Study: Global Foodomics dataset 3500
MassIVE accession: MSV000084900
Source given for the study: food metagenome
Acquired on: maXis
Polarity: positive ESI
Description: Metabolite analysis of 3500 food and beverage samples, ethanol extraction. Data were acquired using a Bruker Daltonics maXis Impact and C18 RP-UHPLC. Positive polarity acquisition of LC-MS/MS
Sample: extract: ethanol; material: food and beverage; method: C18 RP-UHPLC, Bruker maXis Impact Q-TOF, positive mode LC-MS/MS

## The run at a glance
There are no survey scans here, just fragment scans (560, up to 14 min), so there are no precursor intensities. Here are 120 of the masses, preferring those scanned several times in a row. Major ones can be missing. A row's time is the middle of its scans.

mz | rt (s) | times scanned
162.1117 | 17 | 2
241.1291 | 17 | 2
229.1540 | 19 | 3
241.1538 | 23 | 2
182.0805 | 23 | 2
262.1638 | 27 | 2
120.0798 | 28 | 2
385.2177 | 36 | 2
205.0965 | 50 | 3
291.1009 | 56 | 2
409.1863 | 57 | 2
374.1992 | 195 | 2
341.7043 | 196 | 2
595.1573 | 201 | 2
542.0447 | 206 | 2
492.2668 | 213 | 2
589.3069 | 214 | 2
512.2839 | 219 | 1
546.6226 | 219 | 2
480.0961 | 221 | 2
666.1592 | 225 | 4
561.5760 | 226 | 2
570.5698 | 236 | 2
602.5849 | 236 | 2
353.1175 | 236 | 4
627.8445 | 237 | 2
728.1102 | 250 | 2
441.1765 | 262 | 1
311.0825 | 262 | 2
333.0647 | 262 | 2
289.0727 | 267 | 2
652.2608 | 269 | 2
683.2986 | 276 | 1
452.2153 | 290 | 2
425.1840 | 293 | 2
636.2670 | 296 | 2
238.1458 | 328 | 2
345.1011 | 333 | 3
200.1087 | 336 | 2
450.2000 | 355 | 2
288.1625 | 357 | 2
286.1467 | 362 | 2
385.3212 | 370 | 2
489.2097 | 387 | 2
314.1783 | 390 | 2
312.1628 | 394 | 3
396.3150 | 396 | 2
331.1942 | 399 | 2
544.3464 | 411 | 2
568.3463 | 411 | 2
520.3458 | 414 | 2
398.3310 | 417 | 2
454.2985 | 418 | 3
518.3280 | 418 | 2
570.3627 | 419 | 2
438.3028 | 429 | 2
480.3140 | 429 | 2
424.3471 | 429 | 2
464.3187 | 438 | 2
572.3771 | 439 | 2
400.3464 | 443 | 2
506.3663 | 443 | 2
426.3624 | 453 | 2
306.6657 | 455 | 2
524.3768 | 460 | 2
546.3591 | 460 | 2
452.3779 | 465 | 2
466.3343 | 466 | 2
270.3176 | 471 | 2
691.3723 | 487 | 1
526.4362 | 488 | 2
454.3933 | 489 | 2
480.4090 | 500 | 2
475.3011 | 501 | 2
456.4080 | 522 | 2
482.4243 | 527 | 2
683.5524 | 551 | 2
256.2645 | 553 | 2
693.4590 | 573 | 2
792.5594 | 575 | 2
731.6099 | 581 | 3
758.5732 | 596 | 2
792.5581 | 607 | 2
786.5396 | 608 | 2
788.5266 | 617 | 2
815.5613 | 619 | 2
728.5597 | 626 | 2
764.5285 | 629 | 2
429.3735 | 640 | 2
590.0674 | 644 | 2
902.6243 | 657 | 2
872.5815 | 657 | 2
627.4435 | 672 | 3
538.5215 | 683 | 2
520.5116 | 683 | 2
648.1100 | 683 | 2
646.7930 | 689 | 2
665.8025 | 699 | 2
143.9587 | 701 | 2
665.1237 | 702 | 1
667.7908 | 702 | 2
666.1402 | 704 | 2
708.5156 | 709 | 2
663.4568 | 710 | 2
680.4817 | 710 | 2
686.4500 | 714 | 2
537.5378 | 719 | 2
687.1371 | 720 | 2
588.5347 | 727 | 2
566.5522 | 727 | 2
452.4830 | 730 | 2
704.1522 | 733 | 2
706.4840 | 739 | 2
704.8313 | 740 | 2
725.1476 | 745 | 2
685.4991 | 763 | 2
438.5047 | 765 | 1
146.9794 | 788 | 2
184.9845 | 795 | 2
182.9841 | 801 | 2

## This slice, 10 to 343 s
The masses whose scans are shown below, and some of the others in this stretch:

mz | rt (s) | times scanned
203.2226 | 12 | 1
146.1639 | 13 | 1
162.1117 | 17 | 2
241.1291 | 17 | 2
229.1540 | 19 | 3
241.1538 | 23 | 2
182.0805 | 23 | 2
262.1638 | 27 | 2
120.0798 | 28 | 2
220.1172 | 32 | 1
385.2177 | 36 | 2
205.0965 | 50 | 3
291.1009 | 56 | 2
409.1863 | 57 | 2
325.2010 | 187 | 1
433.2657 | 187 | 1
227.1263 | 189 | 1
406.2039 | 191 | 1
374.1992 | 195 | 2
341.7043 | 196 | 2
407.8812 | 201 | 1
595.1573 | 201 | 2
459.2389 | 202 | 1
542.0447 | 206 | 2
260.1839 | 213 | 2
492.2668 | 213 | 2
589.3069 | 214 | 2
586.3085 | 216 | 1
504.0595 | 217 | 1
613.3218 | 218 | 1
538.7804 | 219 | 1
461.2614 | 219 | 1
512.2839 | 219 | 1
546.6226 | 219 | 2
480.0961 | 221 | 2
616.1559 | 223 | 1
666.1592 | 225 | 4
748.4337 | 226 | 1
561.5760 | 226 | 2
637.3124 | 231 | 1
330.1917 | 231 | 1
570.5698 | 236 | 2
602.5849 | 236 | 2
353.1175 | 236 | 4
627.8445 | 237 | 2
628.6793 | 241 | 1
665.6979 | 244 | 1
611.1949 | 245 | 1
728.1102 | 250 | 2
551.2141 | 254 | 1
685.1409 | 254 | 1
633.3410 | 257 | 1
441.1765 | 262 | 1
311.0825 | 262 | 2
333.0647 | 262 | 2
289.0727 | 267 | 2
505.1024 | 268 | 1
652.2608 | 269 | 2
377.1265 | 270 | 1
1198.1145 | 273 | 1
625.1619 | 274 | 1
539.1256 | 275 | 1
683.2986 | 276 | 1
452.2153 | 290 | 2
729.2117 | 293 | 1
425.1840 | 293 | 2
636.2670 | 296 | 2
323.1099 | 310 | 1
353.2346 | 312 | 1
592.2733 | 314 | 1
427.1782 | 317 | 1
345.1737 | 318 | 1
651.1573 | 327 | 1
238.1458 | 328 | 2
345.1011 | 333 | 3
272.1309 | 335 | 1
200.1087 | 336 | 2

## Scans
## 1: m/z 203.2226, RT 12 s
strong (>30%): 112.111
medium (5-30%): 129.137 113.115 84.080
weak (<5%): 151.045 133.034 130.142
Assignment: [M+H]+ of C10H26N4, probably Spermine, NCCCNCCCCNCCCN. Some main peaks are unassigned, so the spectrum may be mixed.

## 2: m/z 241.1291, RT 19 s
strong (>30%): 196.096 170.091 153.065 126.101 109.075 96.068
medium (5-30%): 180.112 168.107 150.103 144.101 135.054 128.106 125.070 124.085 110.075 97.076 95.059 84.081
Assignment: Best ion formula, uncertain: C10H17N4O3+. This scan alone may not settle the call.
Peaks:
  180.112 C9H14N3O+ (CH3NO2 lost)
  170.091 C7H12N3O2+ (C3H5NO lost)
  153.065 C7H9N2O2+ (C3H8N2O lost)
  150.103 C8H12N3+ (C2H5NO3 lost)
  144.101 C7H14NO2+ (C3H3N3O lost)
  135.054 C7H7N2O+
  128.106 C7H14NO+
  126.101 C6H12N3+
  125.070 C6H9N2O+
  124.085 C6H10N3+
  109.075 C6H9N2+
  97.076 C5H9N2+
  95.059 C5H7N2+
  84.081 C5H10N+

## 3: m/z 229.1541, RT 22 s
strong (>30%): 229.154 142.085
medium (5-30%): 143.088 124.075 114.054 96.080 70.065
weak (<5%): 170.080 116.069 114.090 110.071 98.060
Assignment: Tentatively Tmap, CC(C(=O)N1CCCC1C(=O)[O-])[N+](C)(C)C (C11H21N2O3, [M]+).
Chance of each structure:
  Tmap, CC(C(=O)N1CCCC1C(=O)[O-])[N+](C)(C)C as [M]+ 0.69
  C[N+](C)(C)CCC(=O)N1CCCC1C(=O)O as [M]+ (in silico) 0.03
  not listed 0.28
Peaks:
  229.154 C11H21N2O3+ (precursor)
  142.085 C7H12NO2+ (C4H9NO lost)
  124.075 C7H10NO+
  114.054 C5H8NO2+
  96.080 C6H10N+
  70.065 C4H8N+

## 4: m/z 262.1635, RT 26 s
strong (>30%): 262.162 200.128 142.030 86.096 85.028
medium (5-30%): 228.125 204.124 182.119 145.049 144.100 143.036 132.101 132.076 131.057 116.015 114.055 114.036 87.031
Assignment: Best ion formula, uncertain: C12H24NO5+. This scan alone may not settle the call.
Peaks:
  262.162 C12H24NO5+ (precursor)
  228.125 C11H18NO4+
  204.124 C9H18NO4+ (C3H6O lost)
  200.128 C10H18NO3+ (C2H6O2 lost)
  182.119 C10H16NO2+
  145.049 C6H9O4+
  144.100 C7H14NO2+
  132.101 C6H14NO2+
  114.055 C5H8NO2+
  86.096 C5H12N+
  85.028 C4H5O2+

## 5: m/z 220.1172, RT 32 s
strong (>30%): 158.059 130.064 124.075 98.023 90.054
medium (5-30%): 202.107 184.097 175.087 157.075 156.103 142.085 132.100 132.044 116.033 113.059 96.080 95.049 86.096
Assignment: [M+H]+ of C9H17NO5, probably pantothenic acid, CC(C)(CO)C(O)C(=O)NCCC(=O)O. Class: Organooxygen compounds.
Chance of each structure for C9H17NO5 [M+H]+:
  pantothenic acid, CC(C)(CO)C(O)C(=O)NCCC(=O)O 0.81
  3-[(3,5-dihydroxy-3-methylpentanoyl)amino]propanoic acid, CC(O)(CCO)CC(=O)NCCC(=O)O 0.03
  not listed 0.16
Peaks:
  202.107 C9H16NO4+ (H2O lost)
  184.097 C9H14NO3+ (2 H2O lost)
  156.103 C8H14NO2+ (CH2O2 + H2O lost)
  142.085 C7H12NO2+ (C2H6O3 lost)
  132.100 C6H14NO2+ (C3H4O3 lost)
  132.044 C8H6NO+
  130.064 C9H8N+
  124.075 C7H10NO+
  116.033 C4H6NO3+
  113.059 C6H9O2+
  98.023 C4H4NO2+
  96.080 C6H10N+
  95.049 C6H7O+
  90.054 C3H8NO2+
  86.096 C5H12N+

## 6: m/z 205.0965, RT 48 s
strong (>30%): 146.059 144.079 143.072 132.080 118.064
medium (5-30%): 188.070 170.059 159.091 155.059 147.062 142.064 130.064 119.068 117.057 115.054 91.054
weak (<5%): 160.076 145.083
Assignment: [M+H]+ of C11H12N2O2, probably Tryptophan, NC(Cc1c[nH]c2ccccc12)C(=O)O. Class: Indoles and derivatives.
Chance of each structure for C11H12N2O2 [M+H]+:
  Tryptophan, NC(Cc1c[nH]c2ccccc12)C(=O)O 0.72
  not listed 0.28
Peaks:
  188.070 C11H10NO2+ (NH3 lost)
  170.059 C11H8NO+ (H2O + NH3 lost)
  159.091 C10H11N2+ tryptophan immonium
  155.059 C10H7N2+
  146.059 C9H8NO+ (C2H5NO lost)
  144.079 C10H10N+ (CH3NO2 lost)
  142.064 C10H8N+ (CH5NO2 lost)
  132.080 C9H10N+ (C2H3NO2 lost)
  130.064 C9H8N+ indolylmethyl (quinolinium)
  118.064 C8H8N+ (C3H5NO2 lost)
  115.054 C9H7+ (C2H6N2O2 lost)
  91.054 C7H7+

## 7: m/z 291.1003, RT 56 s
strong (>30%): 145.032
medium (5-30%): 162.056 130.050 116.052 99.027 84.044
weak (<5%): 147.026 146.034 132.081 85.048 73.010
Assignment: Tentatively CC=CSCC(NC(=O)CCC(N)C(=O)O)C(=O)O (C11H18N2O5S, [M+H]+). Class: Carboxylic acids and derivatives.
Chance of each structure for C11H18N2O5S [M+H]+:
  CC=CSCC(NC(=O)CCC(N)C(=O)O)C(=O)O 0.64
  not listed 0.36
Peaks:
  145.032 C6H9O2S+
  130.050 C5H8NO3+
  116.052 C5H10NS+
  99.027 C5H7S+
  84.044 C4H6NO+
  73.010 C3H5S+

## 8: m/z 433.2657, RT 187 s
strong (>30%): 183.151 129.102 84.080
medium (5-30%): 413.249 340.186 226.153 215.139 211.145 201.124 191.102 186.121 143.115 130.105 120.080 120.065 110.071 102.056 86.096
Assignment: Ion C19H37N4O7+, likely [M+H]+ of C19H36N4O7; structure open. This scan alone may not settle the call.
Peaks:
  340.186 C16H26N3O5+
  226.153 C11H20N3O2+
  215.139 C10H19N2O3+
  211.145 C11H19N2O2+
  201.124 C9H17N2O3+
  191.102 C7H15N2O4+
  183.151 C10H19N2O+
  129.102 C6H13N2O+
  120.080 C8H10N+
  120.065 C4H10NO3+
  110.071 C5H8N3+
  102.056 C4H8NO2+
  86.096 C5H12N+
  84.080 C5H10N+

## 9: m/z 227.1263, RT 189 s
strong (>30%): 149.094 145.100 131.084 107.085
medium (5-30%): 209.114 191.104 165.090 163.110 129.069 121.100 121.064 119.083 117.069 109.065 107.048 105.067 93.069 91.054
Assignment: Best ion formula, uncertain: C10H20NaO4+. The call may need more than this one scan.
Peaks:
  209.114 C10H18NaO3+ (H2O lost)
  163.110 C9H16NaO+ (CH2O2 + H2O lost)
  109.065 C7H9O+
  107.085 C8H11+
  91.054 C7H7+

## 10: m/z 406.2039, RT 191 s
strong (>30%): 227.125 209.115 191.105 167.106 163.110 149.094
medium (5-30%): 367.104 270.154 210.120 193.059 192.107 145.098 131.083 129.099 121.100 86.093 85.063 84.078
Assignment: [M+NH4]+ of C18H28O9; a weak lead is 12:4+3O fatty acyl hexoside, O=C(O)CC1CCC(=O)C1CC=CCCOC1OC(CO)C(O)C(O)C1O or something close to it.
Chance of each structure for C18H28O9 [M+NH4]+:
  12:4+3O fatty acyl hexoside, O=C(O)CC1CCC(=O)C1CC=CCCOC1OC(CO)C(O)C(O)C1O 0.11
  CC=CC(CC1C(=O)CCC1CC(=O)O)OC1OC(CO)C(O)C(O)C1O 0.06
  beta-Glucopyranosyl-11-hydroxyjasmonic acid, CC(C=CCC1C(=O)CCC1CC(=O)O)OC1OC(CO)C(O)C(O)C1O 0.04
  O=C(O)CC1CCC(=O)C1CC=CCCOC1C(CO)OC(O)C(O)C1O 0.03
  not listed 0.76
Peaks:
  270.154 C10H24NO7+
  227.125 C12H19O4+
  209.115 C12H17O3+
  191.105 C12H15O2+
  167.106 C10H15O2+
  163.110 C11H15O+
  149.094 C10H13O+
  121.100 C9H13+
  85.063 C5H9O+

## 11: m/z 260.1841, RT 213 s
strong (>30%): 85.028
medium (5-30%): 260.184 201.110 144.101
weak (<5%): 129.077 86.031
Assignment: Best ion formula, uncertain: C13H26NO4+.
Peaks:
  260.184 C13H26NO4+ (precursor)
  201.110 C10H17O4+ (C3H9N lost)
  144.101 C7H14NO2+
  85.028 C4H5O2+

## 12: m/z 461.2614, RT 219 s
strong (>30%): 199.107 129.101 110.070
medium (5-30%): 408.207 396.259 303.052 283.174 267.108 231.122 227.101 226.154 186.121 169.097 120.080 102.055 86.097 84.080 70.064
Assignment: Best ion formula, uncertain: C20H37N4O8+. This scan alone may not settle the call.
Peaks:
  267.108 C10H19O8+
  226.154 C11H20N3O2+
  199.107 C9H15N2O3+
  186.121 C8H16N3O2+
  169.097 C8H13N2O2+
  129.101 C6H13N2O+
  120.080 C8H10N+
  110.070 C5H8N3+
  102.055 C4H8NO2+
  86.097 C5H12N+
  84.080 C5H10N+
  70.064 C4H8N+

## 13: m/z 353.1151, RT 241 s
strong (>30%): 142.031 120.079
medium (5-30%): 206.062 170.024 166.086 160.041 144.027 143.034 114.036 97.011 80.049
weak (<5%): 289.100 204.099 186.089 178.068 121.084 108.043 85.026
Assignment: Ion C16H21N2O5S+, likely [M+H]+ of C16H20N2O5S; structure open. Class: Carboxylic acids and derivatives.
Peaks:
  206.062 C11H12NOS+
  166.086 C9H12NO2+
  160.041 C6H10NO2S+
  144.027 C5H6NO4+
  142.031 C6H8NOS+
  120.079 C8H10N+
  114.036 C5H8NS+
  108.043 C6H6NO+
  97.011 C5H5S+
  80.049 C5H6N+

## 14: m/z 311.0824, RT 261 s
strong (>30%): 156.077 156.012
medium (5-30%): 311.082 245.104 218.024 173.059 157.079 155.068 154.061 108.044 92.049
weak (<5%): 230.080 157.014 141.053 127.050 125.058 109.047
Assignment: [M+H]+ of C12H14N4O4S, probably Sulfadimethoxine, COc1cc(NS(=O)(=O)c2ccc(N)cc2)nc(OC)n1. Class: Benzene and substituted derivatives. This scan alone may not settle the call.
Chance of each structure for C12H14N4O4S [M+H]+:
  Sulfadimethoxine, COc1cc(NS(=O)(=O)c2ccc(N)cc2)nc(OC)n1 0.70
  Sulfadoxine, COc1ncnc(NS(=O)(=O)c2ccc(N)cc2)c1OC 0.07
  sulphamoprine, COc1cc(OC)nc(NS(=O)(=O)c2ccc(N)cc2)n1 0.05
  not listed 0.18
Peaks:
  311.082 C12H15N4O4S+ (precursor)
  245.104 C12H13N4O2+ (H2O2S lost)
  218.024 C6H8N3O4S+ (C6H7N lost)
  156.077 C6H10N3O2+
  156.012 C6H6NO2S+
  154.061 C6H8N3O2+
  108.044 C6H6NO+
  92.049 C6H6N+

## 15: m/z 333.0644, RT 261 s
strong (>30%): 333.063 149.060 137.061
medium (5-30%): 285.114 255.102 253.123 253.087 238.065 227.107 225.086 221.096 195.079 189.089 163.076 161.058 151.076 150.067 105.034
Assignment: Elutes with scan 14, and together they fit one molecule, C12H14N4O4S, as [M+H]+ there and [M+Na]+ here. Going by this scan only: Likely calcium adduct ion: CaC13H18O6Na+.

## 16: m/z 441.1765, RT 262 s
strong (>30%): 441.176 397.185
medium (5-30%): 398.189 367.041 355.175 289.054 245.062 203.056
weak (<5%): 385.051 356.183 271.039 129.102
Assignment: Ion C19H30NaO10+, likely [M+Na]+ of C19H30O10; structure open.
Peaks:
  441.176 C19H30NaO10+ (precursor)
  397.185 C18H30NaO8+ (CO2 lost)
  271.039 C9H12NaO8+
  245.062 C8H14NaO7+
  203.056 C8H11O6+

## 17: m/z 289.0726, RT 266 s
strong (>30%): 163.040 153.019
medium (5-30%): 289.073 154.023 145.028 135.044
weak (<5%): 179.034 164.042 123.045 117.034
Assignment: Likely Eriodictyol, O=C1CC(c2ccc(O)c(O)c2)Oc2cc(O)cc(O)c21 or a close isomer (C15H12O6, [M+H]+). Class: Linear 1,3-diarylpropanoids.
Chance of each structure for C15H12O6 [M+H]+:
  Eriodictyol, O=C1CC(c2ccc(O)c(O)c2)Oc2cc(O)cc(O)c21 0.46
  2',3,4,4',6'-pentahydroxychalcone, O=C(C=Cc1ccc(O)c(O)c1)c1c(O)cc(O)cc1O 0.22
  not listed 0.32
Peaks:
  289.073 C15H13O6+ (precursor)
  163.040 C9H7O3+
  153.019 C7H5O4+
  145.028 C9H5O2+
  135.044 C8H7O2+
  117.034 C8H5O+

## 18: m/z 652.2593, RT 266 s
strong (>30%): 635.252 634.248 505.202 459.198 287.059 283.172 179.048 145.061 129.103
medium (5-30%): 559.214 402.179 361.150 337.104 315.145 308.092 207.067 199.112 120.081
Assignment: Best ion formula, uncertain: C30H42N3O11S+. This scan alone may not settle the call.
Peaks:
  634.248 C30H40N3O10S+ (H2O lost)
  199.112 C14H15O+
  145.061 C5H9N2O3+
  129.103 C6H13N2O+
  120.081 C8H10N+

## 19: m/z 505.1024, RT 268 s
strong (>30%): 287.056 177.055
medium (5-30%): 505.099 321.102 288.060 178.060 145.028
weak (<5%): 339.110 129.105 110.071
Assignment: Best ion formula, uncertain: C23H21O13+. Another ion of the same compound would help confirm this.
Peaks:
  505.099 C23H21O13+ (precursor)
  287.056 C15H11O6+
  177.055 C10H9O3+
  145.028 C9H5O2+

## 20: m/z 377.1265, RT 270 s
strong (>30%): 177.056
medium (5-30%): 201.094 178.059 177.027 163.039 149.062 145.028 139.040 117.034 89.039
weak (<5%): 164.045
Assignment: Ion formula C19H21O8+; adduct and structure open. This scan alone may not settle the call.
Chance of each structure for C19H20O8 [M+H]+:
  CC=C1C(=O)OC=C(C(=O)OC)C1CC(=O)OCCc1ccc(O)c(O)c1 0.22
  not listed 0.78
Peaks:
  177.056 C10H9O3+
  163.039 C9H7O3+
  145.028 C9H5O2+
  139.040 C7H7O3+
  117.034 C8H5O+
  89.039 C7H5+

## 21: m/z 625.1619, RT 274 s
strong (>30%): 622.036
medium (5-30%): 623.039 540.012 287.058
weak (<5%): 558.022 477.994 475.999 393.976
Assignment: Ion formula C31H29O14+; adduct and structure open. This scan alone may not settle the call. Some main peaks are unassigned, so the spectrum may be mixed.

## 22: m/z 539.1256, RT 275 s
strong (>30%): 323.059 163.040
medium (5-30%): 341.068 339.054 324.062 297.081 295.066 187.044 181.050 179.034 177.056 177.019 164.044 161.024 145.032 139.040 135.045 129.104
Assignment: Ion C27H23O12+, likely [M+H]+ of C27H22O12; structure open.
Chance of each structure for C27H22O12 [M+H]+:
  Clinopodic acid C, O=C(C=Cc1ccc2c(c1)OC(C(=O)O)C(c1ccc(O)c(O)c1)O2)OC(Cc1ccc(O)c(O)c1)C(=O)O 0.26
  O=C(C=Cc1ccc2c(c1)OC(c1ccc(O)c(O)c1)C(C(=O)O)O2)OC(Cc1ccc(O)c(O)c1)C(=O)O 0.05
  O=C(C=Cc1ccc(OC(=Cc2ccc(O)c(O)c2)C(=O)O)c(O)c1)OC(Cc1ccc(O)cc1O)C(=O)O 0.04
  O=C(O)C=Cc1ccc(O)c2c1C(C(=O)OC(Cc1ccc(O)c(O)c1)C(=O)O)C(c1ccc(O)c(O)c1)O2 0.04
  not listed 0.61
Peaks:
  339.054 C11H15O12+
  323.059 C11H15O11+
  187.044 C4H11O8+
  181.050 C9H9O4+
  179.034 C9H7O4+
  177.056 C10H9O3+
  177.019 C9H5O4+
  163.040 C9H7O3+
  161.024 C9H5O3+
  139.040 C7H7O3+
  135.045 C8H7O2+

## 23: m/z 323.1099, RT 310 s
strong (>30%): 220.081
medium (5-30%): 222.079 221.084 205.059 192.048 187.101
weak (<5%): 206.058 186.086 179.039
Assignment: Ion C15H19N2O4S+, likely [M+H]+ of C15H18N2O4S; structure open. Class: Carboxylic acids and derivatives.
Peaks:
  220.081 C12H14NOS+
  205.059 C10H9N2O3+
  192.048 C10H10NOS+

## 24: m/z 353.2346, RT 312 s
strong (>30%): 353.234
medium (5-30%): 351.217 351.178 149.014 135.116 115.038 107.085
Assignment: Best ion formula, uncertain: C18H34NaO5+. This scan alone may not settle the call.

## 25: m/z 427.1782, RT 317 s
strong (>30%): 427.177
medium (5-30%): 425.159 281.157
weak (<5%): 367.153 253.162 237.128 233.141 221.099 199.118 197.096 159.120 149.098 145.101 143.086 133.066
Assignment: Best ion formula, uncertain: C22H28NaO7+. This scan alone may not settle the call.

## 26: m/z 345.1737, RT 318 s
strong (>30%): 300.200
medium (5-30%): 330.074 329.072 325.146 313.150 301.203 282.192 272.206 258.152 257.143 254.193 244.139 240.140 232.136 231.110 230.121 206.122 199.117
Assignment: Best ion formula, uncertain: C20H25O5+. This scan alone may not settle the call. Some main peaks are unassigned, so the spectrum may be mixed.

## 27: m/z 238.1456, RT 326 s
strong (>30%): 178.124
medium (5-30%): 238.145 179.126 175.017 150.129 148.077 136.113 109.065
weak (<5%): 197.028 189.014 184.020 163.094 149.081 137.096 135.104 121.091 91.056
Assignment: Ion C13H20NO3+, likely [M+H]+ of C13H19NO3; structure open.
Peaks:
  238.145 C13H20NO3+ (precursor)
  178.124 C11H16NO+ (C2H4O2 lost)
  150.129 C10H16N+ (C3H4O3 lost)
  148.077 C9H10NO+ (C4H10O2 lost)
  137.096 C9H13O+
  136.113 C9H14N+
  109.065 C7H9O+

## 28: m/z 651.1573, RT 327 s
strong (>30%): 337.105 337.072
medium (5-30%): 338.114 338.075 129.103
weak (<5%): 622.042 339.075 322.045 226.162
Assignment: Best ion formula, uncertain: C34H28NaO12+. This scan alone may not settle the call.

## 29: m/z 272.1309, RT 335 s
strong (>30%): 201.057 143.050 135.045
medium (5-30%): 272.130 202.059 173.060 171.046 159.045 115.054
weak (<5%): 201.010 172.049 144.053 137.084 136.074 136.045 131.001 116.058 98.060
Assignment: Ion formula C16H18NO3+; adduct and structure open. Class: Benzodioxoles. This scan alone may not settle the call.
Peaks:
  272.130 C16H18NO3+ (precursor)
  173.060 C11H9O2+ (C5H9NO lost)
  171.046 C11H7O2+
  159.045 C10H7O2+
  143.050 C10H7O+
  135.045 C8H7O2+
  115.054 C9H7+

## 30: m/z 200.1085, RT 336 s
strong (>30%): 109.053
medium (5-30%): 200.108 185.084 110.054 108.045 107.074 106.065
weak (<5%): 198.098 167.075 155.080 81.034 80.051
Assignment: [M+H]+ of C13H13NO; a weak lead is 3-(4-methylanilino)phenol, Cc1ccc(Nc2cccc(O)c2)cc1 or something close to it. Class: Benzene and substituted derivatives.
Peaks:
  200.108 C13H14NO+ (precursor)
  108.045 C6H6NO+ (C7H8 lost)
  106.065 C7H8N+ (C6H6O lost)

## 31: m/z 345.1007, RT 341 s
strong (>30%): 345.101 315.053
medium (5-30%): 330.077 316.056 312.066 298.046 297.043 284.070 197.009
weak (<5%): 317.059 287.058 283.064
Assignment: Ion formula C18H17O7+; adduct and structure open. Some main peaks are unassigned, so the spectrum may be mixed.

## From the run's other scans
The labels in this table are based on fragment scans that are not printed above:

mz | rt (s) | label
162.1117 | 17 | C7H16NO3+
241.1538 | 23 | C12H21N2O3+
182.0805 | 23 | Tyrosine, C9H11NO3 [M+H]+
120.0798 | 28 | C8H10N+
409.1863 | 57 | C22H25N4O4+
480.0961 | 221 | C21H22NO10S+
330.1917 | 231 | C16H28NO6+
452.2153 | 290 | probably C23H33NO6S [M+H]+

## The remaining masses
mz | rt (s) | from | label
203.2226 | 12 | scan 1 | likely Spermine, C10H26N4 [M+H]+ (the spectrum may be mixed)
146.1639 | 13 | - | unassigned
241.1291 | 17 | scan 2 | tentatively C10H17N4O3+
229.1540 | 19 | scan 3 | tentatively Tmap, C11H21N2O3 [M]+
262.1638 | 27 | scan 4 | tentatively C12H24NO5+
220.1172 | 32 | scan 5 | likely pantothenic acid, C9H17NO5 [M+H]+
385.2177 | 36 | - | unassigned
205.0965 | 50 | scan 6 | likely Tryptophan, C11H12N2O2 [M+H]+
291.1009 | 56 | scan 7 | tentatively CC=CSCC(NC(=O)CCC(N)C(=O)O)C(=O)O, C11H18N2O5S [M+H]+
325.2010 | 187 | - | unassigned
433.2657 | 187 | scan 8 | probably C19H36N4O7 [M+H]+
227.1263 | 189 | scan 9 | tentatively C10H20NaO4+
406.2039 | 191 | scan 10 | tentatively 12:4+3O fatty acyl hexoside or an isomer, C18H28O9 [M+NH4]+
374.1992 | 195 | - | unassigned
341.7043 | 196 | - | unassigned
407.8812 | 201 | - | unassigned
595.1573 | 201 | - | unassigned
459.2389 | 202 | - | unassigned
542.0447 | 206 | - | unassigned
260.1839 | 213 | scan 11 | tentatively C13H26NO4+
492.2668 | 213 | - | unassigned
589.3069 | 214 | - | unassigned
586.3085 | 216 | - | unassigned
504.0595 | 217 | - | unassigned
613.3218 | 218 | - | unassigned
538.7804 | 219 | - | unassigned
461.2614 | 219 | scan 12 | tentatively C20H37N4O8+
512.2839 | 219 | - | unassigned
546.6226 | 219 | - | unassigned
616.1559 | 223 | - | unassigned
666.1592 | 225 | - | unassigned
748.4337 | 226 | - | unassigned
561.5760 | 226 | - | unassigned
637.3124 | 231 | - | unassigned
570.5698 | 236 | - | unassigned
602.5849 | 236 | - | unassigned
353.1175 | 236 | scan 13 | probably C16H20N2O5S [M+H]+
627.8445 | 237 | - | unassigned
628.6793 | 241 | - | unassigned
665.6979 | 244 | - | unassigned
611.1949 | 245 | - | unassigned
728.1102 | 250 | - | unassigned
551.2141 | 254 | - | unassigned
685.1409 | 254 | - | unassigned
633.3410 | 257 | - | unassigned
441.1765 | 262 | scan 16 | probably C19H30O10 [M+Na]+
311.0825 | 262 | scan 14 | likely Sulfadimethoxine, C12H14N4O4S [M+H]+, often an added standard
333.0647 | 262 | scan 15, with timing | probably [M+Na]+ of the molecule that gives 311.0825 (likely Sulfadimethoxine), often an added standard
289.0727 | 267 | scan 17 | likely Eriodictyol or an isomer, C15H12O6 [M+H]+
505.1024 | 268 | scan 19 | tentatively C23H21O13+
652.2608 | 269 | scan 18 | tentatively C30H42N3O11S+
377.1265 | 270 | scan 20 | probably C19H21O8+
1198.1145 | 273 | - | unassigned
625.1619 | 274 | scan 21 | probably C31H29O14+ (the spectrum may be mixed)
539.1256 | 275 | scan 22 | probably C27H22O12 [M+H]+
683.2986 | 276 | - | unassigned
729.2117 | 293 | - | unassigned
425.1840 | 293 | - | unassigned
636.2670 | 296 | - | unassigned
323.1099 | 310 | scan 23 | probably C15H18N2O4S [M+H]+
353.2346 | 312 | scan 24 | tentatively C18H34NaO5+
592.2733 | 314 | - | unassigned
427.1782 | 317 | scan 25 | tentatively C22H28NaO7+
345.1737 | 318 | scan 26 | tentatively C20H25O5+ (the spectrum may be mixed)
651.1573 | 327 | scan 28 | tentatively C34H28NaO12+
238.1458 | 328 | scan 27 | probably C13H19NO3 [M+H]+
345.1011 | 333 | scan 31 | probably C18H17O7+ (the spectrum may be mixed)
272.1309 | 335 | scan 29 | probably C16H18NO3+
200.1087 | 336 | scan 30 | tentatively 3-(4-methylanilino)phenol or an isomer, C13H13NO [M+H]+

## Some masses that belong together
- At 262 s, 2 masses probably come from one molecule, likely Sulfadimethoxine (C12H14N4O4S), often an added standard: 311.0825 [M+H]+ and 333.0647 [M+Na]+.